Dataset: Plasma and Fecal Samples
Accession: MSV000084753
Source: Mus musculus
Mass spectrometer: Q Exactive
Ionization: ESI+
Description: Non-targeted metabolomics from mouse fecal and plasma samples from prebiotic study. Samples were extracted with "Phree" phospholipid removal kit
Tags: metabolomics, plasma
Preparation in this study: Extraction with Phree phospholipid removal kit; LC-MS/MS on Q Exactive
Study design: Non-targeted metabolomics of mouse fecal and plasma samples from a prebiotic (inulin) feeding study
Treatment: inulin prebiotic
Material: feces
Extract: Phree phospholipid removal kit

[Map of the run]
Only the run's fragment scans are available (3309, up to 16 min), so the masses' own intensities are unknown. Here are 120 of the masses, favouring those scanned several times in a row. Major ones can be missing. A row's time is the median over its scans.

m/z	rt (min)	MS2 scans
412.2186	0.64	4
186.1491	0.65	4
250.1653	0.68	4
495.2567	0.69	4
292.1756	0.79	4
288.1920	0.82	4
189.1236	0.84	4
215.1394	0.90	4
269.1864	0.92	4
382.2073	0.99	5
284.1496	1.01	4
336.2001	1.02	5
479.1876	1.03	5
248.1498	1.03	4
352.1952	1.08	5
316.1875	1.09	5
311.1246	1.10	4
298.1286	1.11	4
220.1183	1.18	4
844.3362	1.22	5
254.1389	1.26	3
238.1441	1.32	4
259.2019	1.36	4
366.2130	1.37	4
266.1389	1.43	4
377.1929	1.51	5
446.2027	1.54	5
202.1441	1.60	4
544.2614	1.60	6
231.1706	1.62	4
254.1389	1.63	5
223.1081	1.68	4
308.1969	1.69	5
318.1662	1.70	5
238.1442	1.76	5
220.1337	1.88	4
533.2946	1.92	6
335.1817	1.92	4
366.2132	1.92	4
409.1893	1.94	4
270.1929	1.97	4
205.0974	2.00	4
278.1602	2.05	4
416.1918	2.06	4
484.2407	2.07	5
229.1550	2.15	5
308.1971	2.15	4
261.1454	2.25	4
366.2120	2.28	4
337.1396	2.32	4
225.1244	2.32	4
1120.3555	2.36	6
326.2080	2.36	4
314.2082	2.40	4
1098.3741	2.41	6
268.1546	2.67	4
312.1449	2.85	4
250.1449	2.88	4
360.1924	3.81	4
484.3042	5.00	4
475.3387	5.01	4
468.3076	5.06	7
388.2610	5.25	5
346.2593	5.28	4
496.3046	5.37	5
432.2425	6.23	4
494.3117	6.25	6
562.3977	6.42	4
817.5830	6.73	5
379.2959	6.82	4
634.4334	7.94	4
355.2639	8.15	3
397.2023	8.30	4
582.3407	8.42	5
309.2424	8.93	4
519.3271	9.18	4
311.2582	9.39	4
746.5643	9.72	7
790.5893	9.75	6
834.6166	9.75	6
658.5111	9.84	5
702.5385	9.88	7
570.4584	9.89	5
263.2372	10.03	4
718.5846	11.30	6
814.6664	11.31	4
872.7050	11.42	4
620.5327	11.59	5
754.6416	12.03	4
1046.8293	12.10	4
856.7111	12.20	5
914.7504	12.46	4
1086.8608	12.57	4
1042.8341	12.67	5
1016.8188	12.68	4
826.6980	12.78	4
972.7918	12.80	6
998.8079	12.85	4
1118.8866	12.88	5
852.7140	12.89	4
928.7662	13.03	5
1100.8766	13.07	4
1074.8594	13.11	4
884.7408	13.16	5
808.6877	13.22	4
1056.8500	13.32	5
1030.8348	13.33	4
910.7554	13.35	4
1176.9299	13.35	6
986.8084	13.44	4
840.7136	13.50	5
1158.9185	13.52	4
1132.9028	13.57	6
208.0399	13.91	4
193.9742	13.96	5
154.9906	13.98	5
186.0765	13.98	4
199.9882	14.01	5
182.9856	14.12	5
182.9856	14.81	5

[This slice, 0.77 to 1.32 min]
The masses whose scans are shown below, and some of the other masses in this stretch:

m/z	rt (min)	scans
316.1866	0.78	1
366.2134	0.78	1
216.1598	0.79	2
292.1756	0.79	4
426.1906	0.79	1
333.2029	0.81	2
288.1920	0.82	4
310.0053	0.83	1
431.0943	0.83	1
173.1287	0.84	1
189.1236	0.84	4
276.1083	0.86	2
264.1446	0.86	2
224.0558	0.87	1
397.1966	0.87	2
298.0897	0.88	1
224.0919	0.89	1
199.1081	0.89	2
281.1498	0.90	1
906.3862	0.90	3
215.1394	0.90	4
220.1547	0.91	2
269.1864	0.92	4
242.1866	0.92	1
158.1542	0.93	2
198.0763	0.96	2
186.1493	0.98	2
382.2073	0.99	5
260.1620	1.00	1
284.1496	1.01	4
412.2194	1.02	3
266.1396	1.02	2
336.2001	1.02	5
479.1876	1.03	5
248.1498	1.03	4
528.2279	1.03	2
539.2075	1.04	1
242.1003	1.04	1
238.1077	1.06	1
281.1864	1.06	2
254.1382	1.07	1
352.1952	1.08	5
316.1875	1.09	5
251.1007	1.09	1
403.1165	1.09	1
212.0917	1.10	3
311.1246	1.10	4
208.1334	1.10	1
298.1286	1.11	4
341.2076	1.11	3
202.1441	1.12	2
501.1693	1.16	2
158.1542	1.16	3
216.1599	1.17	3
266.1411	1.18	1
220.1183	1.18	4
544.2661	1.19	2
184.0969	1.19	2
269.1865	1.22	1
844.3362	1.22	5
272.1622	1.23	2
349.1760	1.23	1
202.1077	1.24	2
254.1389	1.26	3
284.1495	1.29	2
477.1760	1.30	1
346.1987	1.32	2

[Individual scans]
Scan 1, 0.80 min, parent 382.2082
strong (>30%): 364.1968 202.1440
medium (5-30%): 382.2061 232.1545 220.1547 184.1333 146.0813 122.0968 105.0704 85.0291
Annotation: C16H32NO9+; most likely C16H31NO9 as [M+H]+. No structure assigned. Estimated probability 0.94.
Assigned peaks: 382.2061 C16H32NO9+ precursor; 364.1968 C16H30NO8+; 232.1545 C11H22NO4+; 220.1547 C10H22NO4+; 202.1440 C10H20NO3+; 184.1333 C10H18NO2+; 146.0813 C6H12NO3+; 122.0968 C8H12N+; 105.0704 C8H9+; 85.0291 C4H5O2+

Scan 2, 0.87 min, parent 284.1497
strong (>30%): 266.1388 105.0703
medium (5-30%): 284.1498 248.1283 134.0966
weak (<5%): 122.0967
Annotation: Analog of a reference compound (OCC(O)C(O)C(O)C(CO)NCCc1ccccc1); mass difference -2.0157, -H2. Formula C14H21NO5, [M+H]+. Likely change: two fewer hydrogens (one more ring or double bond).
Assigned peaks: 284.1498 C14H22NO5+ precursor; 266.1388 C14H20NO4+; 248.1283 C14H18NO3+; 134.0966 C9H12N+; 122.0967 C8H12N+; 105.0703 C8H9+

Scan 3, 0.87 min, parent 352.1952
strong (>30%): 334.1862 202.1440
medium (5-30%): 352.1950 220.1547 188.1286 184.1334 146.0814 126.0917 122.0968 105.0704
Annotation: C15H30NO8+; most likely C15H29NO8 as [M+H]+. No structure assigned. Estimated probability 0.93.
Assigned peaks: 352.1950 C15H30NO8+ precursor; 334.1862 C15H28NO7+; 220.1547 C10H22NO4+; 202.1440 C10H20NO3+; 188.1286 C9H18NO3+; 184.1334 C10H18NO2+; 146.0814 C6H12NO3+; 126.0917 C7H12NO+; 122.0968 C8H12N+; 105.0704 C8H9+

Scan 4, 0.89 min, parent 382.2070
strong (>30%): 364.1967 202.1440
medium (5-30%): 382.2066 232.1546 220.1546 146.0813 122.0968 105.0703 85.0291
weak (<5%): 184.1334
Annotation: C16H32NO9+; most likely C16H31NO9 as [M+H]+. No structure assigned. Estimated probability 0.94.
Assigned peaks: 382.2066 C16H32NO9+ precursor; 364.1967 C16H30NO8+; 232.1546 C11H22NO4+; 220.1546 C10H22NO4+; 202.1440 C10H20NO3+; 184.1334 C10H18NO2+; 146.0813 C6H12NO3+; 122.0968 C8H12N+; 105.0703 C8H9+; 85.0291 C4H5O2+

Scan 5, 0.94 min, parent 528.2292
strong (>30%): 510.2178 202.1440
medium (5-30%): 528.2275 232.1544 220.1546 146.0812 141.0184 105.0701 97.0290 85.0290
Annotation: C21H38NO14+; most likely C21H37NO14 as [M+H]+. No structure assigned. Estimated probability 0.75.
Assigned peaks: 528.2275 C21H38NO14+ precursor; 510.2178 C21H36NO13+; 232.1544 C11H22NO4+; 220.1546 C10H22NO4+; 202.1440 C10H20NO3+; 146.0812 C6H12NO3+; 141.0184 C6H5O4+; 105.0701 C8H9+; 97.0290 C5H5O2+; 85.0290 C4H5O2+

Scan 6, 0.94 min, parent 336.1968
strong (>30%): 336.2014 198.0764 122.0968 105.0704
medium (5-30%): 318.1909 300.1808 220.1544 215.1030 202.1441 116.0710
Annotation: Small ions: 122.0968 C8H12N+, 116.0710 C5H10NO2+, 105.0704 C8H9+.

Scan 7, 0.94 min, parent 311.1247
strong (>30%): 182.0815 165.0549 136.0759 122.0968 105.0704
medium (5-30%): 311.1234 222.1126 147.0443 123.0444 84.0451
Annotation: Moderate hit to Glutamyltyrosine, NC(CCC(O)=NC(Cc1ccc(O)cc1)C(=O)O)C(=O)O; C14H18N2O6 as [M+H]+. The formula is firmer than the structure.
Assigned peaks: 311.1234 C14H19N2O6+ precursor; 182.0815 C9H12NO3+; 165.0549 C9H9O3+; 147.0443 C9H7O2+; 136.0759 C8H10NO+; 123.0444 C7H7O2+; 84.0451 C4H6NO+

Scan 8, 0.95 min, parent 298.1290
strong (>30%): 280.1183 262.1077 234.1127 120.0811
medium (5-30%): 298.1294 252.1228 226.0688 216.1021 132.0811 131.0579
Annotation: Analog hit: a known compound | O=CC(NC(Cc1ccccc1)C(=O)O)C(O)C(O)C(O)CO | [M+H]+ | delta -30.0106 | -CH2O. That gives C14H19NO6 ([M+H]+). Treat the relationship as a lead only.
Assigned peaks: 298.1294 C14H20NO6+ precursor; 280.1183 C14H18NO5+; 262.1077 C14H16NO4+; 252.1228 C13H18NO4+; 234.1127 C13H16NO3+; 216.1021 C13H14NO2+; 132.0811 C9H10N+; 120.0811 C8H10N+

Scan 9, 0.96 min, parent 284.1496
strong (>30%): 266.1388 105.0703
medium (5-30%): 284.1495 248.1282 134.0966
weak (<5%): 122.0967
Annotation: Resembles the [M+H]+ spectrum of a known compound (OCC(O)C(O)C(O)C(CO)NCCc1ccccc1, m/z 286.1649); the precursor differs by -H2. Formula C14H21NO5, [M+H]+. Likely change: two fewer hydrogens (one more ring or double bond).
Assigned peaks: 284.1495 C14H22NO5+ precursor; 266.1388 C14H20NO4+; 248.1282 C14H18NO3+; 134.0966 C9H12N+; 122.0967 C8H12N+; 105.0703 C8H9+

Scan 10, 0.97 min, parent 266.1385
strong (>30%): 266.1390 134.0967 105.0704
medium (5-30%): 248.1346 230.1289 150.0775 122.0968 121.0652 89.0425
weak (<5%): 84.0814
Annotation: Comes out with scan 2, and the two masses fit one molecule, C14H21NO5, as [M+H]+ there and [M+H-H2O]+ here. So this ion is probably C14H20NO4+.
Chance of each structure for C14H21NO5 [M+H-H2O]+: 3,4,5,6-tetrahydroxy-2-(2-phenylethylamino)hexanal, O=CC(NCCc1ccccc1)C(O)C(O)C(O)CO (0.11); something else (0.89)
Assigned peaks: 266.1390 C14H20NO4+ precursor; 134.0967 C9H12N+; 122.0968 C8H12N+; 121.0652 C8H9O+; 105.0704 C8H9+; 84.0814 C5H10N+

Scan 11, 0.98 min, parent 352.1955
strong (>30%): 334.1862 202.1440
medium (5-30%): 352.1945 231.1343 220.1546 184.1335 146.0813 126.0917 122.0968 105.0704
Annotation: C15H30NO8+; most likely C15H29NO8 as [M+H]+. No structure assigned. Estimated probability 0.93.
Assigned peaks: 352.1945 C15H30NO8+ precursor; 334.1862 C15H28NO7+; 220.1546 C10H22NO4+; 202.1440 C10H20NO3+; 184.1335 C10H18NO2+; 146.0813 C6H12NO3+; 126.0917 C7H12NO+; 122.0968 C8H12N+; 105.0704 C8H9+

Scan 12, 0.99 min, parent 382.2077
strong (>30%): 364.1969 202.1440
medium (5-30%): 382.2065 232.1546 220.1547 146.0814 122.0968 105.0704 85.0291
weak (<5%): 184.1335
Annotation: C16H32NO9+; most likely C16H31NO9 as [M+H]+. No structure assigned. Estimated probability 0.94.
Assigned peaks: 382.2065 C16H32NO9+ precursor; 364.1969 C16H30NO8+; 232.1546 C11H22NO4+; 220.1547 C10H22NO4+; 202.1440 C10H20NO3+; 184.1335 C10H18NO2+; 146.0814 C6H12NO3+; 122.0968 C8H12N+; 105.0704 C8H9+; 85.0291 C4H5O2+

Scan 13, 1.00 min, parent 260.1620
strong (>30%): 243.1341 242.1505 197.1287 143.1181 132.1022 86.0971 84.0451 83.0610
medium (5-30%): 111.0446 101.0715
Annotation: C11H22N3O4+; most likely C11H21N3O4 as [M+H]+. No structure assigned. Estimated probability 0.97. Class: Carboxylic acids and derivatives.
Chance of each structure for C11H21N3O4 [M+H]+: Gln-Ile, CCC(C)C(NC(=O)C(N)CCC(N)=O)C(=O)O (0.13); Gln-Leu, CC(C)CC(NC(=O)C(N)CCC(N)=O)C(=O)O (0.04); something else (0.83)
Assigned peaks: 243.1341 C11H19N2O4+; 242.1505 C11H20N3O3+; 197.1287 C10H17N2O2+; 143.1181 C7H15N2O+; 132.1022 C6H14NO2+; 111.0446 C6H7O2+; 101.0715 C4H9N2O+; 86.0971 C5H12N+; 84.0451 C4H6NO+; 83.0610 C4H7N2+

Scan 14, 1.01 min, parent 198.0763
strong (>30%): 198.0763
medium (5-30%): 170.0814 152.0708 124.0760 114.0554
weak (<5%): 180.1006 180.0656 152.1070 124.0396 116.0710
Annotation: Ion formula C9H12NO4+; adduct and structure open. Estimated probability 1.00.
Assigned peaks: 198.0763 C9H12NO4+ precursor; 180.0656 C9H10NO3+; 170.0814 C8H12NO3+; 152.0708 C8H10NO2+; 124.0760 C7H10NO+; 124.0396 C6H6NO2+; 116.0710 C5H10NO2+; 114.0554 C5H8NO2+

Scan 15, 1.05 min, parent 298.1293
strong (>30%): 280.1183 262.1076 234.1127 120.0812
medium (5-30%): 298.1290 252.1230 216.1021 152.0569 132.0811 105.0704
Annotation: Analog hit: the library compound | O=CC(NC(Cc1ccccc1)C(=O)O)C(O)C(O)C(O)CO | [M+H]+ | delta -30.0106 | -CH2O. So [M+H]+ of C14H19NO6. The scaffold is a hypothesis.
Assigned peaks: 298.1290 C14H20NO6+ precursor; 280.1183 C14H18NO5+; 262.1076 C14H16NO4+; 252.1230 C13H18NO4+; 234.1127 C13H16NO3+; 216.1021 C13H14NO2+; 132.0811 C9H10N+; 120.0812 C8H10N+; 105.0704 C8H9+

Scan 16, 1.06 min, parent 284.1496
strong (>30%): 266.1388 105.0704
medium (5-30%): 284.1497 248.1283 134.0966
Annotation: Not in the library, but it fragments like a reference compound (OCC(O)C(O)C(O)C(CO)NCCc1ccccc1) offset by -2.0157 = -H2. Likely C14H21NO5, observed as [M+H]+. Likely change: two fewer hydrogens (one more ring or double bond).
Assigned peaks: 284.1497 C14H22NO5+ precursor; 266.1388 C14H20NO4+; 248.1283 C14H18NO3+; 134.0966 C9H12N+; 105.0704 C8H9+

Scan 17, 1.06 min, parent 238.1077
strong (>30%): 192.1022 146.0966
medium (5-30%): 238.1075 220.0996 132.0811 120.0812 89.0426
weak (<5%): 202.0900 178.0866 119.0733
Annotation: C12H16NO4+; most likely C12H15NO4 as [M+H]+. No structure assigned. Estimated probability 0.98.
Assigned peaks: 238.1075 C12H16NO4+ precursor; 192.1022 C11H14NO2+; 178.0866 C10H12NO2+; 146.0966 C10H12N+; 132.0811 C9H10N+; 120.0812 C8H10N+

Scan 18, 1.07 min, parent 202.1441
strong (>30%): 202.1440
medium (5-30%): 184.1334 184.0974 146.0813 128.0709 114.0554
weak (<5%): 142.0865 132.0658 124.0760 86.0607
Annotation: Ion formula C10H20NO3+; adduct and structure open. Estimated probability 0.99.
Assigned peaks: 202.1440 C10H20NO3+ precursor; 184.1334 C10H18NO2+; 146.0813 C6H12NO3+; 142.0865 C7H12NO2+; 132.0658 C5H10NO3+; 128.0709 C6H10NO2+; 124.0760 C7H10NO+; 114.0554 C5H8NO2+; 86.0607 C4H8NO+

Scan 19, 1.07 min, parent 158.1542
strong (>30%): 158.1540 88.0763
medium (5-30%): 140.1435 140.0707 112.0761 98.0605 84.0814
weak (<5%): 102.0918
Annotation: C9H20NO+; most likely C9H19NO as [M+H]+. No structure assigned. Estimated probability 0.97.
Chance of each structure for C9H19NO [M+H]+: N-pentylbutanamide, CCCCCNC(=O)CCC (0.10); something else (0.90)
Assigned peaks: 158.1540 C9H20NO+ precursor; 140.1435 C9H18N+; 88.0763 C4H10NO+; 84.0814 C5H10N+

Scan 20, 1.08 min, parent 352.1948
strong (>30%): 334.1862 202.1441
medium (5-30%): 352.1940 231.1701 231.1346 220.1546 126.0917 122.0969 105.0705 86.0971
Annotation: C15H30NO8+; most likely C15H29NO8 as [M+H]+. No structure assigned. Estimated probability 0.90.
Assigned peaks: 352.1940 C15H30NO8+ precursor; 334.1862 C15H28NO7+; 220.1546 C10H22NO4+; 202.1441 C10H20NO3+; 126.0917 C7H12NO+; 122.0969 C8H12N+; 105.0705 C8H9+; 86.0971 C5H12N+

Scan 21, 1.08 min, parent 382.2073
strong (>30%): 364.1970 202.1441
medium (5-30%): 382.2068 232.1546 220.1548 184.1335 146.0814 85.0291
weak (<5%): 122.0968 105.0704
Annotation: C16H32NO9+; most likely C16H31NO9 as [M+H]+. No structure assigned. Estimated probability 0.94.
Assigned peaks: 382.2068 C16H32NO9+ precursor; 364.1970 C16H30NO8+; 232.1546 C11H22NO4+; 220.1548 C10H22NO4+; 202.1441 C10H20NO3+; 184.1335 C10H18NO2+; 146.0814 C6H12NO3+; 122.0968 C8H12N+; 105.0704 C8H9+; 85.0291 C4H5O2+

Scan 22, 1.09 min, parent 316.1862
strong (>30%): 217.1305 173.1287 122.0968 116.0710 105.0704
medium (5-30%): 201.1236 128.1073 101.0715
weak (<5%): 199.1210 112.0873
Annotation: C14H26N3O5+; most likely C14H25N3O5 as [M+H]+. No structure assigned. Estimated probability 0.94.
Chance of each structure for C14H25N3O5 [M+H]+: Thr-Val-Pro, CC(C)C(NC(=O)C(N)C(C)O)C(=O)N1CCCC1C(=O)O (0.29); Val-Thr-Pro, CC(C)C(N)C(=O)NC(C(=O)N1CCCC1C(=O)O)C(C)O (0.05); Leu-Ser-Pro, CC(C)CC(N)C(=O)NC(CO)C(=O)N1CCCC1C(=O)O (0.04); Ser-Leu-Pro, CC(C)CC(NC(=O)C(N)CO)C(=O)N1CCCC1C(=O)O (0.04); something else (0.58)
Assigned peaks: 201.1236 C9H17N2O3+; 173.1287 C8H17N2O2+; 128.1073 C7H14NO+; 122.0968 C8H12N+; 116.0710 C5H10NO2+; 112.0873 C5H10N3+; 105.0704 C8H9+; 101.0715 C4H9N2O+

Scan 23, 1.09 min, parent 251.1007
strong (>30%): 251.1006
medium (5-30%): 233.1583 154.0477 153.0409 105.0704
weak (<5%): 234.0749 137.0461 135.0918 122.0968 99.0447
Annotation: C10H16N2NaO4+; most likely C10H16N2O4 as [M+Na]+. No structure assigned. This ion alone may not settle the call. Estimated probability 0.91.
Assigned peaks: 251.1006 C10H16N2NaO4+ precursor; 234.0749 C10H13NNaO4+; 154.0477 C5H9NNaO3+; 135.0918 C8H11N2+; 122.0968 C8H12N+; 105.0704 C8H9+; 99.0447 C5H7O2+

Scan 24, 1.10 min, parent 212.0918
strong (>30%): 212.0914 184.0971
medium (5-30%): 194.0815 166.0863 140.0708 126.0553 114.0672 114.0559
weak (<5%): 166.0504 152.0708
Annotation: C10H14NO4+; most likely C10H13NO4 as [M+H]+. No structure assigned. Estimated probability 0.91.
Assigned peaks: 212.0914 C10H14NO4+ precursor; 194.0815 C10H12NO3+; 184.0971 C9H14NO3+; 166.0863 C9H12NO2+; 166.0504 C8H8NO3+; 152.0708 C8H10NO2+; 140.0708 C7H10NO2+; 126.0553 C6H8NO2+; 114.0559 C5H8NO2+

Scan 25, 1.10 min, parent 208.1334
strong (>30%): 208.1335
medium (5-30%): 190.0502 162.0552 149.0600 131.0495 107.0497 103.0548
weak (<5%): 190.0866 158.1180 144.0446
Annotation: Ion formula C12H18NO2+; adduct and structure open. Estimated probability 0.98.
Assigned peaks: 208.1335 C12H18NO2+ precursor; 158.1180 C8H16NO2+; 149.0600 C9H9O2+; 131.0495 C9H7O+; 107.0497 C7H7O+; 103.0548 C8H7+

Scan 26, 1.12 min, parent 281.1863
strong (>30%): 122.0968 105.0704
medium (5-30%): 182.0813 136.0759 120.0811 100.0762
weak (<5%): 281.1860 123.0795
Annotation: Tentative composition C15H25N2O3+. Estimated probability 0.53.
Assigned peaks: 281.1860 C15H25N2O3+ precursor; 182.0813 C9H12NO3+; 136.0759 C8H10NO+; 122.0968 C8H12N+; 120.0811 C8H10N+; 105.0704 C8H9+; 100.0762 C5H10NO+

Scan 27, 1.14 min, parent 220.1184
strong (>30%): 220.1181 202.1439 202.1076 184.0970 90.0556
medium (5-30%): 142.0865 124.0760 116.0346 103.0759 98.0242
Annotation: [M+H]+, C9H17NO5, O=C(O)CCNC(=O)C(O)C(C)(C)CO, pantothenic acid [level 2].
Assigned peaks: 220.1181 C9H18NO5+ precursor; 202.1076 C9H16NO4+; 184.0970 C9H14NO3+; 142.0865 C7H12NO2+; 124.0760 C7H10NO+; 116.0346 C4H6NO3+; 103.0759 C5H11O2+; 98.0242 C4H4NO2+; 90.0556 C3H8NO2+

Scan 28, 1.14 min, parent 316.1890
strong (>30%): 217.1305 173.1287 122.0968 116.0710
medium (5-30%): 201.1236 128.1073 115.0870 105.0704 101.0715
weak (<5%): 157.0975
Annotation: C14H26N3O5+; most likely C14H25N3O5 as [M+H]+. No structure assigned. Estimated probability 0.94.
Chance of each structure for C14H25N3O5 [M+H]+: Thr-Val-Pro, CC(C)C(NC(=O)C(N)C(C)O)C(=O)N1CCCC1C(=O)O (0.29); Val-Thr-Pro, CC(C)C(N)C(=O)NC(C(=O)N1CCCC1C(=O)O)C(C)O (0.05); Leu-Ser-Pro, CC(C)CC(N)C(=O)NC(CO)C(=O)N1CCCC1C(=O)O (0.04); Ser-Leu-Pro, CC(C)CC(NC(=O)C(N)CO)C(=O)N1CCCC1C(=O)O (0.04); something else (0.58)
Assigned peaks: 201.1236 C9H17N2O3+; 173.1287 C8H17N2O2+; 157.0975 C7H13N2O2+; 128.1073 C7H14NO+; 122.0968 C8H12N+; 116.0710 C5H10NO2+; 115.0870 C5H11N2O+; 105.0704 C8H9+; 101.0715 C4H9N2O+

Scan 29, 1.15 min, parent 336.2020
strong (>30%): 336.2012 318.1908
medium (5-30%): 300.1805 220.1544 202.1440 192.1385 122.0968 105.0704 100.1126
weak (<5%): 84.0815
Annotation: Tentative composition C15H30NO7+. Estimated probability 0.79.
Assigned peaks: 336.2012 C15H30NO7+ precursor; 318.1908 C15H28NO6+; 300.1805 C15H26NO5+; 220.1544 C10H22NO4+; 202.1440 C10H20NO3+; 192.1385 C12H18NO+; 122.0968 C8H12N+; 105.0704 C8H9+; 100.1126 C6H14N+; 84.0815 C5H10N+

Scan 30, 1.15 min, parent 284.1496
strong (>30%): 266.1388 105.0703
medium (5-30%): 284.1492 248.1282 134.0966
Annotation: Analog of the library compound (OCC(O)C(O)C(O)C(CO)NCCc1ccccc1); mass difference -2.0157, -H2. Formula C14H21NO5, [M+H]+. Likely change: two fewer hydrogens (one more ring or double bond).
Assigned peaks: 284.1492 C14H22NO5+ precursor; 266.1388 C14H20NO4+; 248.1282 C14H18NO3+; 134.0966 C9H12N+; 105.0703 C8H9+

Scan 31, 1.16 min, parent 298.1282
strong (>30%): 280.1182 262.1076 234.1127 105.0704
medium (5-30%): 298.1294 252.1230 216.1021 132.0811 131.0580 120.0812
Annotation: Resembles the [M+H]+ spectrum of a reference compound (O=CC(NC(Cc1ccccc1)C(=O)O)C(O)C(O)C(O)CO, m/z 328.1391); the precursor differs by -CH2O. Formula C14H19NO6, [M+H]+. The formula is firmer than the structure.
Assigned peaks: 298.1294 C14H20NO6+ precursor; 280.1182 C14H18NO5+; 262.1076 C14H16NO4+; 252.1230 C13H18NO4+; 234.1127 C13H16NO3+; 216.1021 C13H14NO2+; 132.0811 C9H10N+; 120.0812 C8H10N+; 105.0704 C8H9+

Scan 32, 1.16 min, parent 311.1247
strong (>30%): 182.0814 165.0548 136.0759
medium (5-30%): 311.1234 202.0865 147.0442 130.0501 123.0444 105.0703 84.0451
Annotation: [M+H]+, C14H18N2O6, NC(CCC(O)=NC(Cc1ccc(O)cc1)C(=O)O)C(=O)O, Glutamyltyrosine [level 2].
Assigned peaks: 311.1234 C14H19N2O6+ precursor; 202.0865 C12H12NO2+; 182.0814 C9H12NO3+; 165.0548 C9H9O3+; 147.0442 C9H7O2+; 136.0759 C8H10NO+ tyrosine immonium; 130.0501 C5H8NO3+; 123.0444 C7H7O2+; 84.0451 C4H6NO+

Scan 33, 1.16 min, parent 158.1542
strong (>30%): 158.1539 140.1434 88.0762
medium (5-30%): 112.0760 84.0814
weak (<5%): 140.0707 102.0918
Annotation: C9H20NO+; most likely C9H19NO as [M+H]+. No structure assigned. Estimated probability 0.99.
Chance of each structure for C9H19NO [M+H]+: N-pentylbutanamide, CCCCCNC(=O)CCC (0.10); something else (0.90)
Assigned peaks: 158.1539 C9H20NO+ precursor; 140.1434 C9H18N+; 102.0918 C5H12NO+; 88.0762 C4H10NO+; 84.0814 C5H10N+

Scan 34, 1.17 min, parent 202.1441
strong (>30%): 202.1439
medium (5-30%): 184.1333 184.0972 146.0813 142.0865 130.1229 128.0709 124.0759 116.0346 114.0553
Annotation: Ion formula C10H20NO3+; adduct and structure open. Estimated probability 0.99.
Assigned peaks: 202.1439 C10H20NO3+ precursor; 184.1333 C10H18NO2+; 146.0813 C6H12NO3+; 142.0865 C7H12NO2+; 130.1229 C7H16NO+; 128.0709 C6H10NO2+; 124.0759 C7H10NO+; 116.0346 C4H6NO3+; 114.0553 C5H8NO2+

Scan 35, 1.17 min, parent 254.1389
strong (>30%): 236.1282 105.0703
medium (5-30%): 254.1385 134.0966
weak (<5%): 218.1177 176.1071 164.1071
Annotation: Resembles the [M+H]+ spectrum of a known compound (OCC(O)C(O)C(O)CNCCc1ccccc1, m/z 256.1543); the precursor differs by -H2. Likely C13H19NO4, observed as [M+H]+. Likely change: two fewer hydrogens (one more ring or double bond).
Assigned peaks: 254.1385 C13H20NO4+ precursor; 236.1282 C13H18NO3+; 218.1177 C13H16NO2+; 164.1071 C10H14NO+; 134.0966 C9H12N+; 105.0703 C8H9+

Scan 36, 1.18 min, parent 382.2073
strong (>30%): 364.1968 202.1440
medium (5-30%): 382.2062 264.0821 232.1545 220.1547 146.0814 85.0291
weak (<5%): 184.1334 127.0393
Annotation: C16H32NO9+; most likely C16H31NO9 as [M+H]+. No structure assigned. Estimated probability 0.94.
Assigned peaks: 382.2062 C16H32NO9+ precursor; 364.1968 C16H30NO8+; 232.1545 C11H22NO4+; 220.1547 C10H22NO4+; 202.1440 C10H20NO3+; 184.1334 C10H18NO2+; 146.0814 C6H12NO3+; 85.0291 C4H5O2+

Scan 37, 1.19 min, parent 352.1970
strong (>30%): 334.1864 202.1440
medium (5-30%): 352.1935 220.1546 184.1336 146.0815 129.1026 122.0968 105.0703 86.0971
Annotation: C15H30NO8+; most likely C15H29NO8 as [M+H]+. No structure assigned. Estimated probability 0.93.
Assigned peaks: 352.1935 C15H30NO8+ precursor; 334.1864 C15H28NO7+; 220.1546 C10H22NO4+; 202.1440 C10H20NO3+; 184.1336 C10H18NO2+; 146.0815 C6H12NO3+; 122.0968 C8H12N+; 105.0703 C8H9+; 86.0971 C5H12N+

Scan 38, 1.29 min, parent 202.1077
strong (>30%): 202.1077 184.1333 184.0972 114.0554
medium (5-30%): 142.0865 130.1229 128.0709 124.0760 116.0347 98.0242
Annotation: Comes out with scan 27, and the two masses fit one molecule, C9H17NO5, as [M+H]+ there and [M+H-H2O]+ here. The ion is then C9H16NO4+.
Assigned peaks: 202.1077 C9H16NO4+ precursor; 184.0972 C9H14NO3+; 142.0865 C7H12NO2+; 130.1229 C7H16NO+; 128.0709 C6H10NO2+; 124.0760 C7H10NO+; 116.0347 C4H6NO3+; 114.0554 C5H8NO2+; 98.0242 C4H4NO2+

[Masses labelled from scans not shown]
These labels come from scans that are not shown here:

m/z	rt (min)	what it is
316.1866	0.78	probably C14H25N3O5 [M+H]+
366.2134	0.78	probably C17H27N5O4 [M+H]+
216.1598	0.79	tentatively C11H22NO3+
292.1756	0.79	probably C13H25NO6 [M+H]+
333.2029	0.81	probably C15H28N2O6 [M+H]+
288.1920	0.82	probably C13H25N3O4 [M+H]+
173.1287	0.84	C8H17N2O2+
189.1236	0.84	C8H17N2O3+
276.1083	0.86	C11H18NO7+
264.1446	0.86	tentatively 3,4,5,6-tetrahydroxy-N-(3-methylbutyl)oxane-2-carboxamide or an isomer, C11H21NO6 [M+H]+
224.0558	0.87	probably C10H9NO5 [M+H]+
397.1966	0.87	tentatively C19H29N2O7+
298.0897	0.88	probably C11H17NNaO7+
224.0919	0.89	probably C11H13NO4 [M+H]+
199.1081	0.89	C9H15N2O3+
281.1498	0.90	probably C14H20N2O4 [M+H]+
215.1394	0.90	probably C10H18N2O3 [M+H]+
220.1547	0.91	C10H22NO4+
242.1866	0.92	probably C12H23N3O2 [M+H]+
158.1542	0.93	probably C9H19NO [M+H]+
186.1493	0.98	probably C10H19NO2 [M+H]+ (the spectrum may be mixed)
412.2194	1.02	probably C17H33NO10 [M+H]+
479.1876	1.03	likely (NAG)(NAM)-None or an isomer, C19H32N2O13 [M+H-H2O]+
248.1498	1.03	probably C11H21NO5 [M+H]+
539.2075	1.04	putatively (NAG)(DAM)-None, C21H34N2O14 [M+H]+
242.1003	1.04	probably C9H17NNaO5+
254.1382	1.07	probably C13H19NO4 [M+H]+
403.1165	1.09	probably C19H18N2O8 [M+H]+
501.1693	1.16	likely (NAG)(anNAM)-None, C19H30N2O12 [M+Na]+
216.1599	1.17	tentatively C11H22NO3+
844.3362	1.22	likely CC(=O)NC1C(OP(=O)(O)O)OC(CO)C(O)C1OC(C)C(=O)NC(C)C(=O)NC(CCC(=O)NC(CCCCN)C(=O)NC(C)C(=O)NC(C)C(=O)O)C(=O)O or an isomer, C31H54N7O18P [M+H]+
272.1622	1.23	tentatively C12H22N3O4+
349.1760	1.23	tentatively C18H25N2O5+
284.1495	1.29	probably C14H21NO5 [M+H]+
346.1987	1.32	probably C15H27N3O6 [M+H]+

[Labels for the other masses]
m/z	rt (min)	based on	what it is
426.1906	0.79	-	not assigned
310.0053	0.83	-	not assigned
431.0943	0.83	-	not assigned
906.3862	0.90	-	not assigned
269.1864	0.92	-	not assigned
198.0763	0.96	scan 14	C9H12NO4+
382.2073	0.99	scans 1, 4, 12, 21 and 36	probably C16H31NO9 [M+H]+
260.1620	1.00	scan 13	probably C11H21N3O4 [M+H]+
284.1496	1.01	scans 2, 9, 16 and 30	probably C14H21NO5 [M+H]+
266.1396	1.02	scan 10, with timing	probably [M+H-H2O]+ of the molecule that gives 284.1496 (C14H21NO5)
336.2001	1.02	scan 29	tentatively C15H30NO7+
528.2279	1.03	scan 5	probably C21H37NO14 [M+H]+
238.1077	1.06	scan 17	probably C12H15NO4 [M+H]+
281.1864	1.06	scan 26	tentatively C15H25N2O3+
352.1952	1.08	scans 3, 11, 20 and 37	probably C15H29NO8 [M+H]+
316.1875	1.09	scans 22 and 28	probably C14H25N3O5 [M+H]+
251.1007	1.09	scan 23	probably C10H16N2O4 [M+Na]+
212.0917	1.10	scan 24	probably C10H13NO4 [M+H]+
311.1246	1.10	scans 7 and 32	putatively Glutamyltyrosine, C14H18N2O6 [M+H]+
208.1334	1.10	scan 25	C12H18NO2+
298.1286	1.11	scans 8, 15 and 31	probably C14H19NO6 [M+H]+
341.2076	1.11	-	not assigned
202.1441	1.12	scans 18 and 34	C10H20NO3+
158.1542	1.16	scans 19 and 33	probably C9H19NO [M+H]+
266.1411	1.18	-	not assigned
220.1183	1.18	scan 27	putatively pantothenic acid, C9H17NO5 [M+H]+
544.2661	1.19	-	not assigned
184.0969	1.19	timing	probably [M+H-2H2O]+ of the molecule that gives 220.1183 (putatively pantothenic acid)
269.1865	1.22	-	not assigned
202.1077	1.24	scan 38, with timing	probably [M+H-H2O]+ of the molecule that gives 220.1183 (putatively pantothenic acid)
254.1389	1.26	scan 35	probably C13H19NO4 [M+H]+
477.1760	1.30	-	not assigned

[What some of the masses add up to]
- At 1.01 min, 2 masses probably come from one molecule, C14H21NO5: 284.1496 [M+H]+ and 266.1396 [M+H-H2O]+.
- At 1.18 min, 3 masses probably come from one molecule, putatively pantothenic acid (C9H17NO5): 220.1183 [M+H]+, 202.1077 [M+H-H2O]+ and 184.0969 [M+H-2H2O]+.